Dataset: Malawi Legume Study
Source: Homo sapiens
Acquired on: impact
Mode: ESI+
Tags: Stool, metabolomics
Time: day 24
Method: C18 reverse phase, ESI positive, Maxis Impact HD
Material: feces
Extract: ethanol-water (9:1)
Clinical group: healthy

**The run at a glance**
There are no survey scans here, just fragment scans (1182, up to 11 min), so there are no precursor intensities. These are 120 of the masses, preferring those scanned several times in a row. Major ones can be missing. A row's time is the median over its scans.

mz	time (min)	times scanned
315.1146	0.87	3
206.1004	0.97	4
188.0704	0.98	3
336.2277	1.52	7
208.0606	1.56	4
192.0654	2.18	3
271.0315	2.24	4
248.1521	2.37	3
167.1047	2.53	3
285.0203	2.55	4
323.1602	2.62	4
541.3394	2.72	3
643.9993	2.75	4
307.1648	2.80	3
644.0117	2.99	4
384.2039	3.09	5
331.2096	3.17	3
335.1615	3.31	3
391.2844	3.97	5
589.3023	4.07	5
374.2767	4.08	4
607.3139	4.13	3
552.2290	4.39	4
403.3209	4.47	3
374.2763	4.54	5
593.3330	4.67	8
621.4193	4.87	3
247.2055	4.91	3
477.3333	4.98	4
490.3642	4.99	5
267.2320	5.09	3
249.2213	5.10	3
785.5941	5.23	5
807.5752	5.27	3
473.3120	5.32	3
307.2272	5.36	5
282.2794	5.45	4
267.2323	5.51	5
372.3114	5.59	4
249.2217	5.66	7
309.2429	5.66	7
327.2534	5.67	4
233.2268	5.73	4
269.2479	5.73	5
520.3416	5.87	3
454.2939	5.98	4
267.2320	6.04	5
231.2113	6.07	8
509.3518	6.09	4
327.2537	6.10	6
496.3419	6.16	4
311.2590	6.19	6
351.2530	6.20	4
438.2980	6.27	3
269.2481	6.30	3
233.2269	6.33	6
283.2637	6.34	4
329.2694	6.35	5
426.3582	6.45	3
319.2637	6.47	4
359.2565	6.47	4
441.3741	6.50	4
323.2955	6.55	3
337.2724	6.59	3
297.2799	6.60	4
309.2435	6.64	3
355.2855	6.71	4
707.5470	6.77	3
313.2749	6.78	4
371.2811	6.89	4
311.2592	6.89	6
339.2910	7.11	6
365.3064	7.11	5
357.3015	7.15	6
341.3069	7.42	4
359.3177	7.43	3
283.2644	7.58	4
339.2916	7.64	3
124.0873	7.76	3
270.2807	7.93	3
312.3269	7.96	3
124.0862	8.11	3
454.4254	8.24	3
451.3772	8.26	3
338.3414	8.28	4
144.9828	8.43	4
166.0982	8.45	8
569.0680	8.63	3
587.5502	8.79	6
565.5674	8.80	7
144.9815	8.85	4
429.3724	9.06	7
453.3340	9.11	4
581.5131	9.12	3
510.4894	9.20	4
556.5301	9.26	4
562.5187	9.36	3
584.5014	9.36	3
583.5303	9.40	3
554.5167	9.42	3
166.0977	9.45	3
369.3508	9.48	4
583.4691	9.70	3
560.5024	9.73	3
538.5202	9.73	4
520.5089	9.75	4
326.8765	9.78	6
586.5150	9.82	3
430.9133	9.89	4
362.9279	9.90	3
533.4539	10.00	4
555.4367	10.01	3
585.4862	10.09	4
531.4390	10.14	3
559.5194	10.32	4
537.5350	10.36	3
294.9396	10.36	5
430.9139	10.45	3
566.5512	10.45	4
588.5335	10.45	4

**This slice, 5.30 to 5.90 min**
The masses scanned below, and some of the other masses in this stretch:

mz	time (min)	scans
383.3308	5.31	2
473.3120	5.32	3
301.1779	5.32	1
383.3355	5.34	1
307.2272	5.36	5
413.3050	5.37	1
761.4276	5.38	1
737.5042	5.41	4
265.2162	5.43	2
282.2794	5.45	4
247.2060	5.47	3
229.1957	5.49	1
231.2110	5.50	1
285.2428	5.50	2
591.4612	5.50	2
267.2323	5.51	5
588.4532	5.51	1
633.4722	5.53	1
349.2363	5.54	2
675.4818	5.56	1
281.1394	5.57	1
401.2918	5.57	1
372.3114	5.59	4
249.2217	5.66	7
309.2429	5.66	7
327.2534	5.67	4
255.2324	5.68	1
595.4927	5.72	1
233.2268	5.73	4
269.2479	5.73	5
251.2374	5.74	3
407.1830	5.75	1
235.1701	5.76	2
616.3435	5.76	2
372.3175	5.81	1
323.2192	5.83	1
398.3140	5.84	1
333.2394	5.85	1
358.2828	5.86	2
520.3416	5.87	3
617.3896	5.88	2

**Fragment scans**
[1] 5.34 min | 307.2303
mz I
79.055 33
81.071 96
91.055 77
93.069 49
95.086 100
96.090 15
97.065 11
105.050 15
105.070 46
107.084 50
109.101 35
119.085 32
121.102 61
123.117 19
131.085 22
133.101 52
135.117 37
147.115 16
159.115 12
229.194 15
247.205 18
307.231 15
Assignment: Small ions: 105.070 C8H9+, 95.086 C7H11+, 91.055 C7H7+, 81.071 C6H9+, 79.055 C6H7+. Formula candidates: C16H35O3S+, score 0.19. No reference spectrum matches.

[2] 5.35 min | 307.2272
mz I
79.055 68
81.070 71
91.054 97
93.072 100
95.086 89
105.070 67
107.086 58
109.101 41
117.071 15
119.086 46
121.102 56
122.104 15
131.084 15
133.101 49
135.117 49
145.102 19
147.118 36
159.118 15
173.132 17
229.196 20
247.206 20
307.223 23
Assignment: Ion formula C19H31O3+; adduct and structure open. Estimated probability 1.00.
Peaks:
  m/z 79.055 C6H7+
  m/z 81.070 C6H9+
  m/z 91.054 C7H7+
  m/z 95.086 C7H11+
  m/z 105.070 C8H9+
  m/z 107.086 C8H11+
  m/z 109.101 C8H13+
  m/z 117.071 C9H9+
  m/z 119.086 C9H11+
  m/z 121.102 C9H13+
  m/z 133.101 C10H13+
  m/z 135.117 C10H15+
  m/z 145.102 C11H13+
  m/z 147.118 C11H15+
  m/z 159.118 C12H15+
  m/z 229.196 C17H25+ (loss of C2H6O3)
  m/z 247.206 C17H27O+ (loss of C2H4O2)

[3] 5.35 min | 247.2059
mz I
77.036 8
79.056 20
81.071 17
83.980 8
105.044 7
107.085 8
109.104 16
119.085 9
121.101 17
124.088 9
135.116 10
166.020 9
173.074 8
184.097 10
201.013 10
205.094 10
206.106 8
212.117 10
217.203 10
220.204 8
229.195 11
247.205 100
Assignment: Ion formula C17H27O+; adduct and structure open.

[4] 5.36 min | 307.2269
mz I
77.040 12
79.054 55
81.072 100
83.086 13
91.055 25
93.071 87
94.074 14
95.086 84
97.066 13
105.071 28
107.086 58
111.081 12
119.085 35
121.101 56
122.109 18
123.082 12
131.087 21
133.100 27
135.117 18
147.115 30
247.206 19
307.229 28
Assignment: Ion formula C19H31O3+; adduct and structure open. Estimated probability 1.00.
Peaks:
  m/z 77.040 C6H5+
  m/z 79.054 C6H7+
  m/z 83.086 C6H11+
  m/z 91.055 C7H7+
  m/z 93.071 C7H9+
  m/z 95.086 C7H11+
  m/z 97.066 C6H9O+
  m/z 105.071 C8H9+
  m/z 107.086 C8H11+
  m/z 111.081 C7H11O+
  m/z 119.085 C9H11+
  m/z 121.101 C9H13+
  m/z 123.082 C8H11O+
  m/z 135.117 C10H15+
  m/z 247.206 C17H27O+ (loss of C2H4O2)
  m/z 307.229 C19H31O3+ (precursor)

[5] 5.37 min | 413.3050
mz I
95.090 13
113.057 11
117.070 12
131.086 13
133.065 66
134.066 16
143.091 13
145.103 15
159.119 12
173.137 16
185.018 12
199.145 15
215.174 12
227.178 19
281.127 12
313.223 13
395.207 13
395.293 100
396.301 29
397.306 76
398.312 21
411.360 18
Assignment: Mass differences fit H2O to 395.293. Small ions: 145.103 C11H13+, 131.086 C10H11+, 117.070 C9H9+. Formula candidates: C25H42NaO3+, score 0.22; C22H41N2O5+, score 0.10. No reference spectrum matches.

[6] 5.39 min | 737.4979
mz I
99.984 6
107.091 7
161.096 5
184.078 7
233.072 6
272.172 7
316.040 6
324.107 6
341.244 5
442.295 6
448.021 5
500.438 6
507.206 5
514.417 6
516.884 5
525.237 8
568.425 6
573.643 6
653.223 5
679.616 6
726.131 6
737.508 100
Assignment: Ion formula probably C36H74NaO13+. Another ion of the same compound would help confirm this.

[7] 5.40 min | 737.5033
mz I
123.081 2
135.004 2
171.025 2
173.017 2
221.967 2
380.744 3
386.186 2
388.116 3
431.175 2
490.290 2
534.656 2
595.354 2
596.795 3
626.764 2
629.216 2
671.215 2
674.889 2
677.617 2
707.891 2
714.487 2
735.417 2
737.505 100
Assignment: Ion formula probably C36H74NaO13+. Another ion of the same compound would help confirm this.

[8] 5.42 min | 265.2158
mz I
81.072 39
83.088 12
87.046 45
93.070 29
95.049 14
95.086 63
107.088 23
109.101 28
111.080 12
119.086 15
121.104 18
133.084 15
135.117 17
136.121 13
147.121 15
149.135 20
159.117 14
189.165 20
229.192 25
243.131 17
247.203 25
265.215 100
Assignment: Ion formula C17H29O2+; adduct and structure open.

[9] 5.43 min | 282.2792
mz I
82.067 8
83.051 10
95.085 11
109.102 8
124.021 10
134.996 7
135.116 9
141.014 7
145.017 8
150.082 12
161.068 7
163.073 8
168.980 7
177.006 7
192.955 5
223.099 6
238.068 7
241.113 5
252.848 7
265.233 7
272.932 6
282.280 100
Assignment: Ion formula probably C18H36NO+.

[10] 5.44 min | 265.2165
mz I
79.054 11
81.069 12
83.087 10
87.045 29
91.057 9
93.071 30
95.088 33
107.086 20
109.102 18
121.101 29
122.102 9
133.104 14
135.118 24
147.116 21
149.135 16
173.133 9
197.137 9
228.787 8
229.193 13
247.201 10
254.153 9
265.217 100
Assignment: Ion formula C17H29O2+; adduct and structure open.

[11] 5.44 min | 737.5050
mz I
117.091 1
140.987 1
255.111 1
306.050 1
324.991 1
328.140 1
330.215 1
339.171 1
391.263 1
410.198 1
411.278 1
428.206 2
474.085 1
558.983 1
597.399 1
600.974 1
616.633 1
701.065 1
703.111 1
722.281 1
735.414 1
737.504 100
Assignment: Ion formula probably C36H74NaO13+. Another ion of the same compound would help confirm this.

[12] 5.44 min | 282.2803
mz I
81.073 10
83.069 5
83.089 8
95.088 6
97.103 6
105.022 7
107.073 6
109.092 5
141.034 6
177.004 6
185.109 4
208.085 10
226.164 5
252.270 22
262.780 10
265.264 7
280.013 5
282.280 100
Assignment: Ion formula probably C18H36NO+.

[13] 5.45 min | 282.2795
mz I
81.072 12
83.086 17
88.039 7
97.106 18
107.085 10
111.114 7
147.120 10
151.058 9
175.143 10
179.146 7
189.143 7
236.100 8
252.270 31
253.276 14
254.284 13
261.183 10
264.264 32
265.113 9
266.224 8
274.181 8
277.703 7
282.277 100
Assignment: Mass differences fit CH2O to 252.270. Small ions: 83.086 C6H11+. No confident formula. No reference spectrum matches.

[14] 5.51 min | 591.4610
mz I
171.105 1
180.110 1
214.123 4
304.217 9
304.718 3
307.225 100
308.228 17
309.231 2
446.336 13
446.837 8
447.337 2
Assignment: Ion formula probably C34H64NaO6+. Estimated probability 0.70.
Peaks:
  m/z 307.225 C17H32NaO3+

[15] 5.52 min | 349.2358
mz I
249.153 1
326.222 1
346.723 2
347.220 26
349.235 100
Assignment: Ion formula C19H34NaO4+; adduct and structure open. Another ion of the same compound would help confirm this.

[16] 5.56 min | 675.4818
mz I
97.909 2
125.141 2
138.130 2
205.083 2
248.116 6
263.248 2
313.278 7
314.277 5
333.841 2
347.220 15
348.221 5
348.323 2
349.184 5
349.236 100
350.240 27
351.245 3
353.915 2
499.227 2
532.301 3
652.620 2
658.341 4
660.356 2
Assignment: Ion formula probably C38H68NaO8+. Estimated probability 0.64.

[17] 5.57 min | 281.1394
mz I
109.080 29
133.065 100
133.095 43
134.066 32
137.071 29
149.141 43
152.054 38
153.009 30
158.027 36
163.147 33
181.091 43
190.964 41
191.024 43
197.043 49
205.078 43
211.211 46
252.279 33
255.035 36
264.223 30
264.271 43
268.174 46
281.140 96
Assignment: Ion formula probably C15H21O5+. Much of the strong signal is not assigned to this ion.

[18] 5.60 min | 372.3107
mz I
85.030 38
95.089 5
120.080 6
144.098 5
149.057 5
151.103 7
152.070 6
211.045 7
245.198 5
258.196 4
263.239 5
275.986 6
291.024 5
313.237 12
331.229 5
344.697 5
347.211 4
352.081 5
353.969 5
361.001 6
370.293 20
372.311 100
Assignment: Ion formula C21H42NO4+; adduct and structure open.

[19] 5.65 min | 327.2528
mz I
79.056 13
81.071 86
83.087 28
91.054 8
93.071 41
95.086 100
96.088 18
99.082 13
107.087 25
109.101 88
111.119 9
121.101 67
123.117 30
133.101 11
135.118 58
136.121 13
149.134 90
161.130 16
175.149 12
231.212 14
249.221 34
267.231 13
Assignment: C19H35O4+; most likely C19H34O4 as [M+H]+. No structure assigned. Estimated probability 0.79.
Peaks:
  m/z 79.056 C6H7+
  m/z 81.071 C6H9+
  m/z 91.054 C7H7+
  m/z 93.071 C7H9+
  m/z 95.086 C7H11+
  m/z 107.087 C8H11+
  m/z 109.101 C8H13+
  m/z 121.101 C9H13+
  m/z 123.117 C9H15+
  m/z 133.101 C10H13+
  m/z 135.118 C10H15+
  m/z 175.149 C13H19+
  m/z 231.212 C17H27+
  m/z 249.221 C17H29O+ (loss of C2H6O3)
  m/z 267.231 C17H31O2+ (loss of C2H4O2)

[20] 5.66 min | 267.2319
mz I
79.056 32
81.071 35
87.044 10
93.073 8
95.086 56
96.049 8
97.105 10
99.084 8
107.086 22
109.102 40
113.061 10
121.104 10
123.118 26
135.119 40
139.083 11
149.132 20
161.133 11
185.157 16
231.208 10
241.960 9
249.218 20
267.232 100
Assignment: Ion formula C17H31O2+; adduct and structure open. This scan alone may not settle the call.

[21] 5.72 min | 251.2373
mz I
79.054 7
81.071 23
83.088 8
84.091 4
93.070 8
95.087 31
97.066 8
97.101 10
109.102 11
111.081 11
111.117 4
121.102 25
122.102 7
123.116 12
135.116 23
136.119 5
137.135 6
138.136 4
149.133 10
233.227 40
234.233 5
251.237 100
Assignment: Ion formula C17H31O+; adduct and structure open. Estimated probability 1.00.
Peaks:
  m/z 79.054 C6H7+
  m/z 81.071 C6H9+
  m/z 93.070 C7H9+
  m/z 95.087 C7H11+
  m/z 97.066 C6H9O+
  m/z 97.101 C7H13+
  m/z 109.102 C8H13+
  m/z 111.081 C7H11O+
  m/z 111.117 C8H15+
  m/z 121.102 C9H13+
  m/z 123.116 C9H15+
  m/z 135.116 C10H15+
  m/z 149.133 C11H17+
  m/z 233.227 C17H29+ (loss of H2O)
  m/z 251.237 C17H31O+ (precursor)

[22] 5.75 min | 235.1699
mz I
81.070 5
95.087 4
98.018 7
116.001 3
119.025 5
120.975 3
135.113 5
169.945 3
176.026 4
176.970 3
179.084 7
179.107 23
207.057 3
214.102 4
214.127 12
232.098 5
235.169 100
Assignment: Ion formula probably C15H23O2+.

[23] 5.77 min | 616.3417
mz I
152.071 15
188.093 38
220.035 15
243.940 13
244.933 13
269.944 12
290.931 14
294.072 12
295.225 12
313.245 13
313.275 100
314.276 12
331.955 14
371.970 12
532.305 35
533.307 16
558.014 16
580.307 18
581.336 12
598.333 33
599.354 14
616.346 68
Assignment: Ion formula probably C27H55NO12P+. This scan alone may not settle the call. Estimated probability 0.73.
Peaks:
  m/z 152.071 C8H10NO2+
  m/z 188.093 C8H14NO4+
  m/z 313.275 C19H37O3+
  m/z 532.305 C26H47NO8P+
  m/z 580.307 C27H49O11P+•
  m/z 598.333 C27H53NO11P+ (loss of H2O)
  m/z 616.346 C27H55NO12P+ (precursor)
Possible structures for C27H54NO12P [M+H]+ (probability):
  CCCCCCCCCCCCCCCC(=O)OCC(O)COP(=O)(O)OCCNCC1(O)OCC(O)C(O)C1O, p=21%
  CCCCCCCCCCCCCCCC(=O)OC(CO)COP(=O)(O)OCCNCC1(O)OCC(O)C(O)C1O, p=13%
  something else, p=66%

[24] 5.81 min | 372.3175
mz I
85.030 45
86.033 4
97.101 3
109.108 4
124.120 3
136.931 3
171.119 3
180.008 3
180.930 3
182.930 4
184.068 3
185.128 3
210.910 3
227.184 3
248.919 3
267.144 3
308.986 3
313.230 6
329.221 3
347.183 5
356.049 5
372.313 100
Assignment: Small ions: 97.101 C7H13+, 85.030 C4H5O2+. No confident formula. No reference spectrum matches.

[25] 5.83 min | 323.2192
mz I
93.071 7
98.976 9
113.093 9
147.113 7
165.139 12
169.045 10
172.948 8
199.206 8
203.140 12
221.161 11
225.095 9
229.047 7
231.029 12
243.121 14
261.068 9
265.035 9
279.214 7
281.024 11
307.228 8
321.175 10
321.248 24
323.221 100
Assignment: Small ions: 147.113 C6H15N2O2+, 93.071 C7H9+. No confident formula. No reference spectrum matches.

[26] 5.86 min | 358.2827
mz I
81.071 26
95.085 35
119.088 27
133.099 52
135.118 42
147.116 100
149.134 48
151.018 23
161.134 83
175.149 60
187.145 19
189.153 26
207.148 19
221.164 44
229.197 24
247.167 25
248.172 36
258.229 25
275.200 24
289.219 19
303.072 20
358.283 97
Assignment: Small ions: 161.134 C12H17+, 149.134 C11H17+, 135.118 C10H15+, 81.071 C6H9+. No confident formula. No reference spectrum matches.

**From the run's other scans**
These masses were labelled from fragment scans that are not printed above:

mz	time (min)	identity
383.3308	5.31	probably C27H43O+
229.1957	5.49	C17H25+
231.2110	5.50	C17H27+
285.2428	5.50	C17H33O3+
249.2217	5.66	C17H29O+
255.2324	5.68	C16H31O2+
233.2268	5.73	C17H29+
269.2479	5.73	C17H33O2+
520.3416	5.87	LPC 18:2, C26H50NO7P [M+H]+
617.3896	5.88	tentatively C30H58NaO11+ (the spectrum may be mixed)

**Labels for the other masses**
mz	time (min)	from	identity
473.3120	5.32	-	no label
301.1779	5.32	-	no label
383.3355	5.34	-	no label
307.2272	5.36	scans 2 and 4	C19H31O3+
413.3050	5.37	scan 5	no label
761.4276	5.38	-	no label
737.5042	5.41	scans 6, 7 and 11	tentatively C36H74NaO13+
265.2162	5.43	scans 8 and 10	probably C17H29O2+
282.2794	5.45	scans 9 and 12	tentatively C18H36NO+
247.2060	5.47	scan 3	probably C17H27O+
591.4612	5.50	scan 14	tentatively C34H64NaO6+
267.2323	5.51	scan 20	probably C17H31O2+
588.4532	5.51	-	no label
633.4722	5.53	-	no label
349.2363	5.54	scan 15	probably C19H34NaO4+
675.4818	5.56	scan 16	tentatively C38H68NaO8+
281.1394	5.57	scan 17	tentatively C15H21O5+ (the spectrum may be mixed)
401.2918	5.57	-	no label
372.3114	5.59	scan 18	probably C21H42NO4+
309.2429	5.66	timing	probably [M+H-H2O]+ of the molecule that gives 327.2534 (C19H34O4)
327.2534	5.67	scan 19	probably C19H34O4 [M+H]+
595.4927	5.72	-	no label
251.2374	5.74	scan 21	C17H31O+
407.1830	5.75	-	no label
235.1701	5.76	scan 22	tentatively C15H23O2+
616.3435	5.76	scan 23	tentatively C27H55NO12P+
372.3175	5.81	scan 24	no label
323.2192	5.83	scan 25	no label
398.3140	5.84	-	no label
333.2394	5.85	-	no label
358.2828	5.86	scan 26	no label

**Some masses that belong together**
- At 5.67 min, 2 masses probably come from one molecule, C19H34O4: 327.2534 [M+H]+ and 309.2429 [M+H-H2O]+.